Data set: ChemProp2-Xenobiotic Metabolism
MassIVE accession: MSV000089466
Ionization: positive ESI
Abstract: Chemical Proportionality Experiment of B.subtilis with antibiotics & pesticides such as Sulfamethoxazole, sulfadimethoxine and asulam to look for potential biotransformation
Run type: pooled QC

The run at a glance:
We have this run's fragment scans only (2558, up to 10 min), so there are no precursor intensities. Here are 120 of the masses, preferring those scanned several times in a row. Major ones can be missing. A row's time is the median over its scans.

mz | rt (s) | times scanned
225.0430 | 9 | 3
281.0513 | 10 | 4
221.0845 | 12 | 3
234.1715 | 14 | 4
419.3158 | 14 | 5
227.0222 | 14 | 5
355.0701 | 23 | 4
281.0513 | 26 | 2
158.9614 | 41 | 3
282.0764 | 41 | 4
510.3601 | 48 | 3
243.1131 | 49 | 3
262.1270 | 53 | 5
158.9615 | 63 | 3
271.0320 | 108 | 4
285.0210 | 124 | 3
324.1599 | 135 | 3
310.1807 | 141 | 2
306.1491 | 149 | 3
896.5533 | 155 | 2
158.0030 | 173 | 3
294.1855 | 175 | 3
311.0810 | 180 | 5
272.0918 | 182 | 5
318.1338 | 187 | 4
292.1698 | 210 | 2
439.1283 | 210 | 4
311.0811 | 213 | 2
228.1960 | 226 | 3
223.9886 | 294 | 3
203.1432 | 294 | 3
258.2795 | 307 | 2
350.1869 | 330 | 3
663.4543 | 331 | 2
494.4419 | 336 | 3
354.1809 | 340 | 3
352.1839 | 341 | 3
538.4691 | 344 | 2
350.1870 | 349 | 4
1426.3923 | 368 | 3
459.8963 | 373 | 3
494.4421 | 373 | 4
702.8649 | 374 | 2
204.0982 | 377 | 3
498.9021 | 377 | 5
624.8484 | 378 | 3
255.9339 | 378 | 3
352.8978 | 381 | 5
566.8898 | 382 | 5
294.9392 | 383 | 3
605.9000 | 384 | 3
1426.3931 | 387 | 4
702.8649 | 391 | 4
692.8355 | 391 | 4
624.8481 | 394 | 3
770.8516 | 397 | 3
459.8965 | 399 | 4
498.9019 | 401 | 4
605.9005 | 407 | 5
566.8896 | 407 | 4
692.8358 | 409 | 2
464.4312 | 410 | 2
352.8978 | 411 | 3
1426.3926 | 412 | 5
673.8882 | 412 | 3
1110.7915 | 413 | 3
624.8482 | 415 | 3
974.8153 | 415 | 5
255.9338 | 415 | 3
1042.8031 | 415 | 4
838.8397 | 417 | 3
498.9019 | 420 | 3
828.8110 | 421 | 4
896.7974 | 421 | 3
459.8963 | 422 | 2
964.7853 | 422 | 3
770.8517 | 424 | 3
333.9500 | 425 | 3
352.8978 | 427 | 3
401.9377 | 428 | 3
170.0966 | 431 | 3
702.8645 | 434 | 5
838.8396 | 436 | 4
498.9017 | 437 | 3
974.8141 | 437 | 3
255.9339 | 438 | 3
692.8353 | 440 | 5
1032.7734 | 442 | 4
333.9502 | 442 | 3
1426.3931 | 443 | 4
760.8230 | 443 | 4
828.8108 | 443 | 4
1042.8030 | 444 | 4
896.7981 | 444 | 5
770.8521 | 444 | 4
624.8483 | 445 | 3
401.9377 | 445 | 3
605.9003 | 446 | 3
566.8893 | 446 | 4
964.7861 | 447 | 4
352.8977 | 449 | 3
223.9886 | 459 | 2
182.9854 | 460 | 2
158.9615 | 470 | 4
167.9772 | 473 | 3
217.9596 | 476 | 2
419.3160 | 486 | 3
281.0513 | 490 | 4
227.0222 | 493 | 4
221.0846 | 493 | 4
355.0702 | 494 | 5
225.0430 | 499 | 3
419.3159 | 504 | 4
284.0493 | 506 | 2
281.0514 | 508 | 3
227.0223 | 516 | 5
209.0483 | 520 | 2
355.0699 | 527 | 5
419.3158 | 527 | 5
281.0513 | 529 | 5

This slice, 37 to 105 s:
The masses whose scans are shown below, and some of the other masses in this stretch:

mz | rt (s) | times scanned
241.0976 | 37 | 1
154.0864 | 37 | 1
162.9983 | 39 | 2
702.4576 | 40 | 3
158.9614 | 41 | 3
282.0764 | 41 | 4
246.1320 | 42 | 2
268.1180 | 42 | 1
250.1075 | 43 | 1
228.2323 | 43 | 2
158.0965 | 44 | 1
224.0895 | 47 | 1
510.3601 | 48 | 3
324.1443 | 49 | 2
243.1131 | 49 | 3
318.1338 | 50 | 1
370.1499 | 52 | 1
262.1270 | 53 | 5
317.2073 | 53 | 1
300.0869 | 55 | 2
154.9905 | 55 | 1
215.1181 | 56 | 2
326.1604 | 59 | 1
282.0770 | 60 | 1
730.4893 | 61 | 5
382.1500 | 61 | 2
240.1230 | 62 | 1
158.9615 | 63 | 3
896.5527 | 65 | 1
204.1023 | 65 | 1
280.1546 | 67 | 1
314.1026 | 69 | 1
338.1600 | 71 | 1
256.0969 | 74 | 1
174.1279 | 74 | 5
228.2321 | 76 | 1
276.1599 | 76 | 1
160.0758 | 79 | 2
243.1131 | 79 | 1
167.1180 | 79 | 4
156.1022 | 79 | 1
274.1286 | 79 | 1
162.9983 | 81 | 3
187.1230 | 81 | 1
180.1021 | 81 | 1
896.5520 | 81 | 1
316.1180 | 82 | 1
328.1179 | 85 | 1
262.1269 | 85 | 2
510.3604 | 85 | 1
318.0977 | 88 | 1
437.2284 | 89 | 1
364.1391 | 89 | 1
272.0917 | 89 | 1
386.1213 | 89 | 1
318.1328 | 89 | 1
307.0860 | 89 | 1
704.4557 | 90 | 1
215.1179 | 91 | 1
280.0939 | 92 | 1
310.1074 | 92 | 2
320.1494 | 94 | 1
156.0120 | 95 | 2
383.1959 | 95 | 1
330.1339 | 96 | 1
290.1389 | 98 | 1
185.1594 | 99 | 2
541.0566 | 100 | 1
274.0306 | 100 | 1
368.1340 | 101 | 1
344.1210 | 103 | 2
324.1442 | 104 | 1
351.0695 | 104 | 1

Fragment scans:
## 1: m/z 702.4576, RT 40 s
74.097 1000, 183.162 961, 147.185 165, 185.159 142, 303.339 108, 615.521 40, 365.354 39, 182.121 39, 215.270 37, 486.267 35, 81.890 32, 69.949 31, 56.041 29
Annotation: Low-mass fragments fit 74.097 C4H12N+. Candidate ion formulas, none certain: C40H64NO9+ 0.33.

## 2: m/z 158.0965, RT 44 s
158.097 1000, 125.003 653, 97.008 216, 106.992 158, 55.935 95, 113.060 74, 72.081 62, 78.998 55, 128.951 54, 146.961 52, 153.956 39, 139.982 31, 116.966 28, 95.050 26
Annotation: Not annotated.

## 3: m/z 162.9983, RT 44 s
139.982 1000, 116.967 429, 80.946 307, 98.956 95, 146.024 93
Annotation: Likely inorganic or metal-containing ion.

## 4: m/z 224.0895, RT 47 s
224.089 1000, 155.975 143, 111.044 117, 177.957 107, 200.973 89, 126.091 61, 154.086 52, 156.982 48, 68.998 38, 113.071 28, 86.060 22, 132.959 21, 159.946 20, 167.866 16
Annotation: The ion is C9H15NNaO4+. Another ion of the same compound would help confirm this.

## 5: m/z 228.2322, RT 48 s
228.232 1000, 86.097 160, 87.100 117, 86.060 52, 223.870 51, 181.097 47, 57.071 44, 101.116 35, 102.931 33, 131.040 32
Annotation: Best ion formula, uncertain: C14H30NO+. This scan alone may not settle the call.

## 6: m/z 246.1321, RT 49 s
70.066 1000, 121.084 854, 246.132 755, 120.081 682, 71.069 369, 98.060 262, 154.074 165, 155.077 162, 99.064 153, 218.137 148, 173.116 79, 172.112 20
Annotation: The ion is C14H17N2O2+. What was isolated is the M+1 isotope of that ion.

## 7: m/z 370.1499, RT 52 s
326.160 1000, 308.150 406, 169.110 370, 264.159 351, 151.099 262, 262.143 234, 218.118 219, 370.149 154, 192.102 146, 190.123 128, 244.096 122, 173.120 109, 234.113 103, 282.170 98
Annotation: Losses from the precursor: CO2 to 326.160. Candidate ion formulas, none certain: C17H24NO8+ 0.88. If C17H24NO8+: fragment formulas: 326.160 C16H24NO6+, 308.150 C16H22NO5+, 282.170 C15H24NO4+, 264.159 C15H22NO3+, 244.096 C14H14NO3+, 234.113 C13H16NO3+, 218.118 C13H16NO2+, 192.102 C11H14NO2+, 190.123 C12H16NO+.

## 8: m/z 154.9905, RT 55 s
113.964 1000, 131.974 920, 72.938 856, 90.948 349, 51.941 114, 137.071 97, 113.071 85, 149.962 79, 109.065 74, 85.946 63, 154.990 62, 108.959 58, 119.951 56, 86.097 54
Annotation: Likely inorganic or metal-containing ion.

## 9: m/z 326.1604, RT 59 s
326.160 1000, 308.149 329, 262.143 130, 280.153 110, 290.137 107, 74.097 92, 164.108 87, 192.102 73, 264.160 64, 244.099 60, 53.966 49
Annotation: C16H24NO6+; most likely C16H23NO6 as [M+H]+. No structure assigned.
Peak formulas, by exact mass: m/z 74.097 C4H12N+; m/z 164.108 C10H14NO+; m/z 192.102 C11H14NO2+; m/z 264.160 C15H22NO3+ loss of CH2O3; m/z 308.149 C16H22NO5+ loss of H2O; m/z 326.160 C16H24NO6+ precursor

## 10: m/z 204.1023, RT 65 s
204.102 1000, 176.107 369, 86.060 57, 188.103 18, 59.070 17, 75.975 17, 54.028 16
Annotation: Best ion formula, uncertain: C12H14NO2+.
Peak formulas, by exact mass: m/z 86.060 C4H8NO+; m/z 176.107 C11H14NO+ loss of CO; m/z 204.102 C12H14NO2+ precursor

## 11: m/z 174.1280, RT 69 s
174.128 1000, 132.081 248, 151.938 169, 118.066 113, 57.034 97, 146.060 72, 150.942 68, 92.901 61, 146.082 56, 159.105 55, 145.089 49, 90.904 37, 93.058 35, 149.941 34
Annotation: The ion is C12H16N+. This scan alone may not settle the call.

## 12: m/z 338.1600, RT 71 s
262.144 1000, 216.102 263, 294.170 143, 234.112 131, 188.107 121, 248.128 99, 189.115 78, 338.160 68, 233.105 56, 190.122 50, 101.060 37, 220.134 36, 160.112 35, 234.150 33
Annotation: Best ion formula, uncertain: C17H24NO6+.
Peak formulas, by exact mass: m/z 188.107 C12H14NO+; m/z 190.122 C12H16NO+; m/z 216.102 C13H14NO2+; m/z 234.112 C13H16NO3+; m/z 248.128 C14H18NO3+ loss of C3H6O3; m/z 262.144 C15H20NO3+ loss of C2H4O3; m/z 294.170 C16H24NO4+ loss of CO2; m/z 338.160 C17H24NO6+ precursor

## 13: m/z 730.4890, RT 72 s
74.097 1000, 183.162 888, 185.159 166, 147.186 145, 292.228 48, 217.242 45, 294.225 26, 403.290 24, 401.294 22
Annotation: Low-mass fragments fit 74.097 C4H12N+. Candidate ion formulas, none certain: C42H68NO9+ 0.41.

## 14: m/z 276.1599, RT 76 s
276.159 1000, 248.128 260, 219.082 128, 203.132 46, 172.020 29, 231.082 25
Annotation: C16H22NO3+; most likely C16H21NO3 as [M+H]+. No structure assigned.
Peak formulas, by exact mass: m/z 203.132 C13H17NO+•; m/z 248.128 C14H18NO3+ loss of C2H4; m/z 276.159 C16H22NO3+ precursor

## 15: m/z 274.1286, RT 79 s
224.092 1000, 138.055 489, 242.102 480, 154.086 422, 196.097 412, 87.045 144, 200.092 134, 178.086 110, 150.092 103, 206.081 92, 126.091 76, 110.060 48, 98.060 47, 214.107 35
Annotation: C12H20NO6+; most likely C12H19NO6 as [M+H]+. No structure assigned. Class: Carboxylic acids and derivatives.
Peak formulas, by exact mass: m/z 87.045 C4H7O2+; m/z 98.060 C5H8NO+; m/z 110.060 C6H8NO+; m/z 126.091 C7H12NO+; m/z 138.055 C7H8NO2+; m/z 150.092 C9H12NO+; m/z 154.086 C8H12NO2+; m/z 178.086 C10H12NO2+; m/z 196.097 C10H14NO3+ loss of C2H6O3; m/z 200.092 C9H14NO4+ loss of C3H6O2; m/z 206.081 C11H12NO3+; m/z 224.092 C11H14NO4+; m/z 242.102 C11H16NO5+ loss of CH4O

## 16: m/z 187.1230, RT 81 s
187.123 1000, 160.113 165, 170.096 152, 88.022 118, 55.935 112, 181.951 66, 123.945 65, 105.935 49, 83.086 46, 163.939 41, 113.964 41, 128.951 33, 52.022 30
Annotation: Best ion formula, uncertain: C12H15N2+.

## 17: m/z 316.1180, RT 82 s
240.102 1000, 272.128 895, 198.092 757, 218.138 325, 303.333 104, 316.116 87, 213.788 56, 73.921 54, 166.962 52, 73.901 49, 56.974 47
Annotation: Best ion formula, uncertain: C17H18NO5+.
Peak formulas, by exact mass: m/z 198.092 C13H12NO+; m/z 240.102 C15H14NO2+ loss of C2H4O3; m/z 272.128 C16H18NO3+ loss of CO2; m/z 316.116 C17H18NO5+ precursor

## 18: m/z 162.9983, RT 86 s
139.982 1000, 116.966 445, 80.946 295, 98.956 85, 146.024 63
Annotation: Likely inorganic or metal-containing ion.

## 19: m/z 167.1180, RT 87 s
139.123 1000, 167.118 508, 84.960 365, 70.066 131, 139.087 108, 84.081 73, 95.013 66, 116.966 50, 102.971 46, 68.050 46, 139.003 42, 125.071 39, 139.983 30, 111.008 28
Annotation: Best ion formula, uncertain: C9H15N2O+.
Peak formulas, by exact mass: m/z 68.050 C4H6N+ loss of C5H9NO; m/z 70.066 C4H8N+ loss of C5H7NO; m/z 84.081 C5H10N+ loss of C4H5NO; m/z 139.087 C7H11N2O+ loss of C2H4; m/z 139.123 C8H15N2+ loss of CO; m/z 167.118 C9H15N2O+ precursor

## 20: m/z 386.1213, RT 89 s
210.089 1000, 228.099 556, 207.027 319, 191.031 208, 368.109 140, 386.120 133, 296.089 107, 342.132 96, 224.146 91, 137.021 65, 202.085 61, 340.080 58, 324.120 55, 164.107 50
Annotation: Best ion formula, uncertain: C18H21NNaO7+.
Peak formulas, by exact mass: m/z 137.021 C5H6NaO3+; m/z 164.107 C10H14NO+; m/z 191.031 C8H8NaO4+; m/z 202.085 C10H13NNaO2+; m/z 207.027 C8H8NaO5+; m/z 210.089 C12H13NNaO+; m/z 228.099 C12H15NNaO2+; m/z 296.089 C14H16O7+•; m/z 324.120 C17H19NNaO4+ loss of CH2O3; m/z 340.080 C16H15NNaO6+ loss of C2H6O; m/z 342.132 C17H21NNaO5+ loss of CO2; m/z 386.120 C18H21NNaO7+ precursor

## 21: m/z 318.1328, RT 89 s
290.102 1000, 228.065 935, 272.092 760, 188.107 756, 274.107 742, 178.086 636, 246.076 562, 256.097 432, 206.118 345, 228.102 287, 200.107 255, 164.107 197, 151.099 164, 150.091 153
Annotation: Losses from the precursor: C2H4 to 290.102, C2H6O to 272.092. Low-mass fragments fit 164.107 C10H14NO+, 150.091 C9H12NO+.

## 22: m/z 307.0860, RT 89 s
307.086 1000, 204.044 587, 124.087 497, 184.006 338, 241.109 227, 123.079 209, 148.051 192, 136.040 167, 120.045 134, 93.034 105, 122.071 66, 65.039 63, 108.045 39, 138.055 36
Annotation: Likely Cc1cc(C)nc(NS(=O)(=O)c2ccc(NC=O)cc2)n1 (C13H14N4O3S, [M+H]+). Class: Benzene and substituted derivatives.
Peak formulas, by exact mass: m/z 65.039 C5H5+; m/z 93.034 C6H5O+; m/z 108.045 C6H6NO+; m/z 120.045 C7H6NO+; m/z 122.071 C6H8N3+; m/z 123.079 C6H9N3+•; m/z 124.087 C6H10N3+; m/z 136.040 C7H6NO2+; m/z 138.055 C7H8NO2+; m/z 148.051 C7H6N3O+; m/z 184.006 C7H6NO3S+; m/z 204.044 C6H10N3O3S+; m/z 241.109 C13H13N4O+ loss of H2O2S; m/z 307.086 C13H15N4O3S+ precursor
Possible structures for C13H14N4O3S [M+H]+ (probability): Cc1cc(C)nc(NS(=O)(=O)c2ccc(NC=O)cc2)n1 73%; other 27%

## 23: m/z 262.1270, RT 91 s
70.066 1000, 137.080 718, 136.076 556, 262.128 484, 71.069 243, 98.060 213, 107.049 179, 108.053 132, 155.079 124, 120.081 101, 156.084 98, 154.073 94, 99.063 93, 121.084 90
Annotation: Likely cyclo(tyrosyl-prolyl), O=C1NC(Cc2ccc(O)cc2)C(=O)N2CCCC12 or a close isomer (C14H16N2O3, [M+H]+). Class: Carboxylic acids and derivatives. What was isolated is the M+1 isotope of that ion.

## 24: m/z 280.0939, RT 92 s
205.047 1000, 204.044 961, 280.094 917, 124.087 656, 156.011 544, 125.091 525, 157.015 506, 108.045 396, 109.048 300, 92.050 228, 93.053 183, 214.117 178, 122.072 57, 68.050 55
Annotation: Low-mass fragments fit 124.087 C6H10N3+, 122.072 C6H8N3+, 108.045 C6H6NO+, 92.050 C6H6N+.

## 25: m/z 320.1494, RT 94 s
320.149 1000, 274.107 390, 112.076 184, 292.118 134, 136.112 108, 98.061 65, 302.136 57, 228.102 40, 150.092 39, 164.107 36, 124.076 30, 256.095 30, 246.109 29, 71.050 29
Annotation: C17H22NO5+; most likely C17H21NO5 as [M+H]+. No structure assigned.
Peak formulas, by exact mass: m/z 71.050 C4H7O+; m/z 98.061 C5H8NO+; m/z 112.076 C6H10NO+; m/z 124.076 C7H10NO+; m/z 136.112 C9H14N+; m/z 150.092 C9H12NO+; m/z 164.107 C10H14NO+; m/z 228.102 C14H14NO2+ loss of C3H8O3; m/z 292.118 C15H18NO5+ loss of C2H4; m/z 320.149 C17H22NO5+ precursor

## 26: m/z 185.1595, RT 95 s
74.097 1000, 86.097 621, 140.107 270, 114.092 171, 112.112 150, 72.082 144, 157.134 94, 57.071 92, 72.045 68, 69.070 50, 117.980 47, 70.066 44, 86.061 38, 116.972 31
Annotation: No confident match or formula.

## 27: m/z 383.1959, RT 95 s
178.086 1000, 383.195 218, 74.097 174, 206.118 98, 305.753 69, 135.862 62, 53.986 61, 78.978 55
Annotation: Low-mass fragments fit 74.097 C4H12N+. Candidate ion formulas, none certain: C22H27N2O4+ 0.14.

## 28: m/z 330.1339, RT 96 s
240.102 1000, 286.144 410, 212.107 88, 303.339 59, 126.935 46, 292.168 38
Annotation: C18H20NO5+; most likely C18H19NO5 as [M+H]+. No structure assigned.
Peak formulas, by exact mass: m/z 212.107 C14H14NO+; m/z 240.102 C15H14NO2+ loss of C3H6O3; m/z 286.144 C17H20NO3+ loss of CO2

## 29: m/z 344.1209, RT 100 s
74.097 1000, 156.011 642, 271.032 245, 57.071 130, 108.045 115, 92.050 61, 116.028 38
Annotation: Low-mass fragments fit 108.045 C6H6NO+, 92.050 C6H6N+, 74.097 C4H12N+.

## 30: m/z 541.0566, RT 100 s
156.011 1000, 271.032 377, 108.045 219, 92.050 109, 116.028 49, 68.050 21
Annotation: Low-mass fragments fit 108.045 C6H6NO+, 92.050 C6H6N+.

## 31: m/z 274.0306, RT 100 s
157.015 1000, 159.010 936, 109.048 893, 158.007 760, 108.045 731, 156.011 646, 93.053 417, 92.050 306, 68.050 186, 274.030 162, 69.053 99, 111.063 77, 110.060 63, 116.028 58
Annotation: Low-mass fragments fit 92.050 C6H6N+.

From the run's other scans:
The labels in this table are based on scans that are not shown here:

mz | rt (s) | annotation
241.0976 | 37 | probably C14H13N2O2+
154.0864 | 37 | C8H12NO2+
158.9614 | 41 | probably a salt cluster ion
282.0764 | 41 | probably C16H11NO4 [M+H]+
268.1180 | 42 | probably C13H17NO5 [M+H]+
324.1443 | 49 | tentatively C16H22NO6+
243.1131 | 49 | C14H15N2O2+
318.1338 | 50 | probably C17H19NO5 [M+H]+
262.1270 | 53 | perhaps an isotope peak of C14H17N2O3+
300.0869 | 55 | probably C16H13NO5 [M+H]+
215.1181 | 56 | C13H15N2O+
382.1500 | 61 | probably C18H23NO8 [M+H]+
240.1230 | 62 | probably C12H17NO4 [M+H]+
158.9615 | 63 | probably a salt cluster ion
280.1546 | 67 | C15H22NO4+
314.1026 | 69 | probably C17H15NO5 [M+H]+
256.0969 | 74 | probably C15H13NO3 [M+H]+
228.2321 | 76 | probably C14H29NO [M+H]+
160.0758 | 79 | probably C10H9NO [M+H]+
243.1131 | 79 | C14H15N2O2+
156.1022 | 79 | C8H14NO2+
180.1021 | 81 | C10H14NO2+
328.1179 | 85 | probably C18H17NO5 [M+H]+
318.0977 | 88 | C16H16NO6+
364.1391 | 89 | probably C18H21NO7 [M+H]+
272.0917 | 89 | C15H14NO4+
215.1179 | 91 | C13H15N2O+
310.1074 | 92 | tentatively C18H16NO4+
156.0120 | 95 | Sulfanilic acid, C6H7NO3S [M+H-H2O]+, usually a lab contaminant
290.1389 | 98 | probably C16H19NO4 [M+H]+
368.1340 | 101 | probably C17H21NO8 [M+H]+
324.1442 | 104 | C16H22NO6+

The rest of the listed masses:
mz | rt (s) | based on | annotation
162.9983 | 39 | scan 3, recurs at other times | probably an inorganic or metal-containing ion (perhaps background, or a peak's tail)
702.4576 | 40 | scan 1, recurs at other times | unknown (perhaps background, or a peak's tail)
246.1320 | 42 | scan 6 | perhaps an isotope peak of C14H17N2O2+
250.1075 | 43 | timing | probably [M+H-H2O]+ of the molecule that gives 268.1180 (C13H17NO5)
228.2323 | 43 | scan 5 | tentatively C14H30NO+
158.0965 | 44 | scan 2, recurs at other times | unknown (perhaps background, or a peak's tail)
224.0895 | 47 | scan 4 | probably C9H15NNaO4+
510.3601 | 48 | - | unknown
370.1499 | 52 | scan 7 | unknown
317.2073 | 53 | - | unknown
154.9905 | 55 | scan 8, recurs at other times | probably an inorganic or metal-containing ion (perhaps background, or a peak's tail)
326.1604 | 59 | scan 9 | probably C16H23NO6 [M+H]+
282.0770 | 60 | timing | probably [M+H-H2O]+ of the molecule that gives 300.0869 (C16H13NO5)
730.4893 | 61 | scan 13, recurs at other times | unknown (perhaps background, or a peak's tail)
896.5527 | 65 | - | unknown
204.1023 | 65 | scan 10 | tentatively C12H14NO2+
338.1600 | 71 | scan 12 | tentatively C17H24NO6+
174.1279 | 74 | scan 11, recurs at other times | probably C12H16N+ (perhaps background, or a peak's tail)
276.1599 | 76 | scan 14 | probably C16H21NO3 [M+H]+
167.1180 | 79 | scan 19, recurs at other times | tentatively C9H15N2O+ (perhaps background, or a peak's tail)
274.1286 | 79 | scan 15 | probably C12H19NO6 [M+H]+
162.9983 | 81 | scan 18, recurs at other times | probably an inorganic or metal-containing ion (perhaps background, or a peak's tail)
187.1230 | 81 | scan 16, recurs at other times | tentatively C12H15N2+ (perhaps background, or a peak's tail)
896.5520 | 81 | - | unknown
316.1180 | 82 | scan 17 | tentatively C17H18NO5+
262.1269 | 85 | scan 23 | perhaps an isotope peak of C14H17N2O3+
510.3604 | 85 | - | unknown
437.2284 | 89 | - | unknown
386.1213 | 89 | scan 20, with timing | probably [M+Na]+ of the molecule that gives 364.1391 (C18H21NO7)
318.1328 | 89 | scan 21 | unknown
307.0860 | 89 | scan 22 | likely Cc1cc(C)nc(NS(=O)(=O)c2ccc(NC=O)cc2)n1, C13H14N4O3S [M+H]+
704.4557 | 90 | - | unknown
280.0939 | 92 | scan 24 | unknown
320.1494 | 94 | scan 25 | probably C17H21NO5 [M+H]+
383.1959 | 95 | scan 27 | unknown
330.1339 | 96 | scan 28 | probably C18H19NO5 [M+H]+
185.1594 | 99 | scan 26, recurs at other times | unknown (perhaps background, or a peak's tail)
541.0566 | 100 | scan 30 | unknown
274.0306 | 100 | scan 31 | unknown
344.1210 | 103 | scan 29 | unknown
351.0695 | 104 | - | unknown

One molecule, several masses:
- At 42 s, 2 masses probably come from one molecule, C13H17NO5: 268.1180 [M+H]+ and 250.1075 [M+H-H2O]+.
- At 55 s, 2 masses probably come from one molecule, C16H13NO5: 300.0869 [M+H]+ and 282.0770 [M+H-H2O]+.
- At 89 s, 2 masses probably come from one molecule, C18H21NO7: 364.1391 [M+H]+ and 386.1213 [M+Na]+.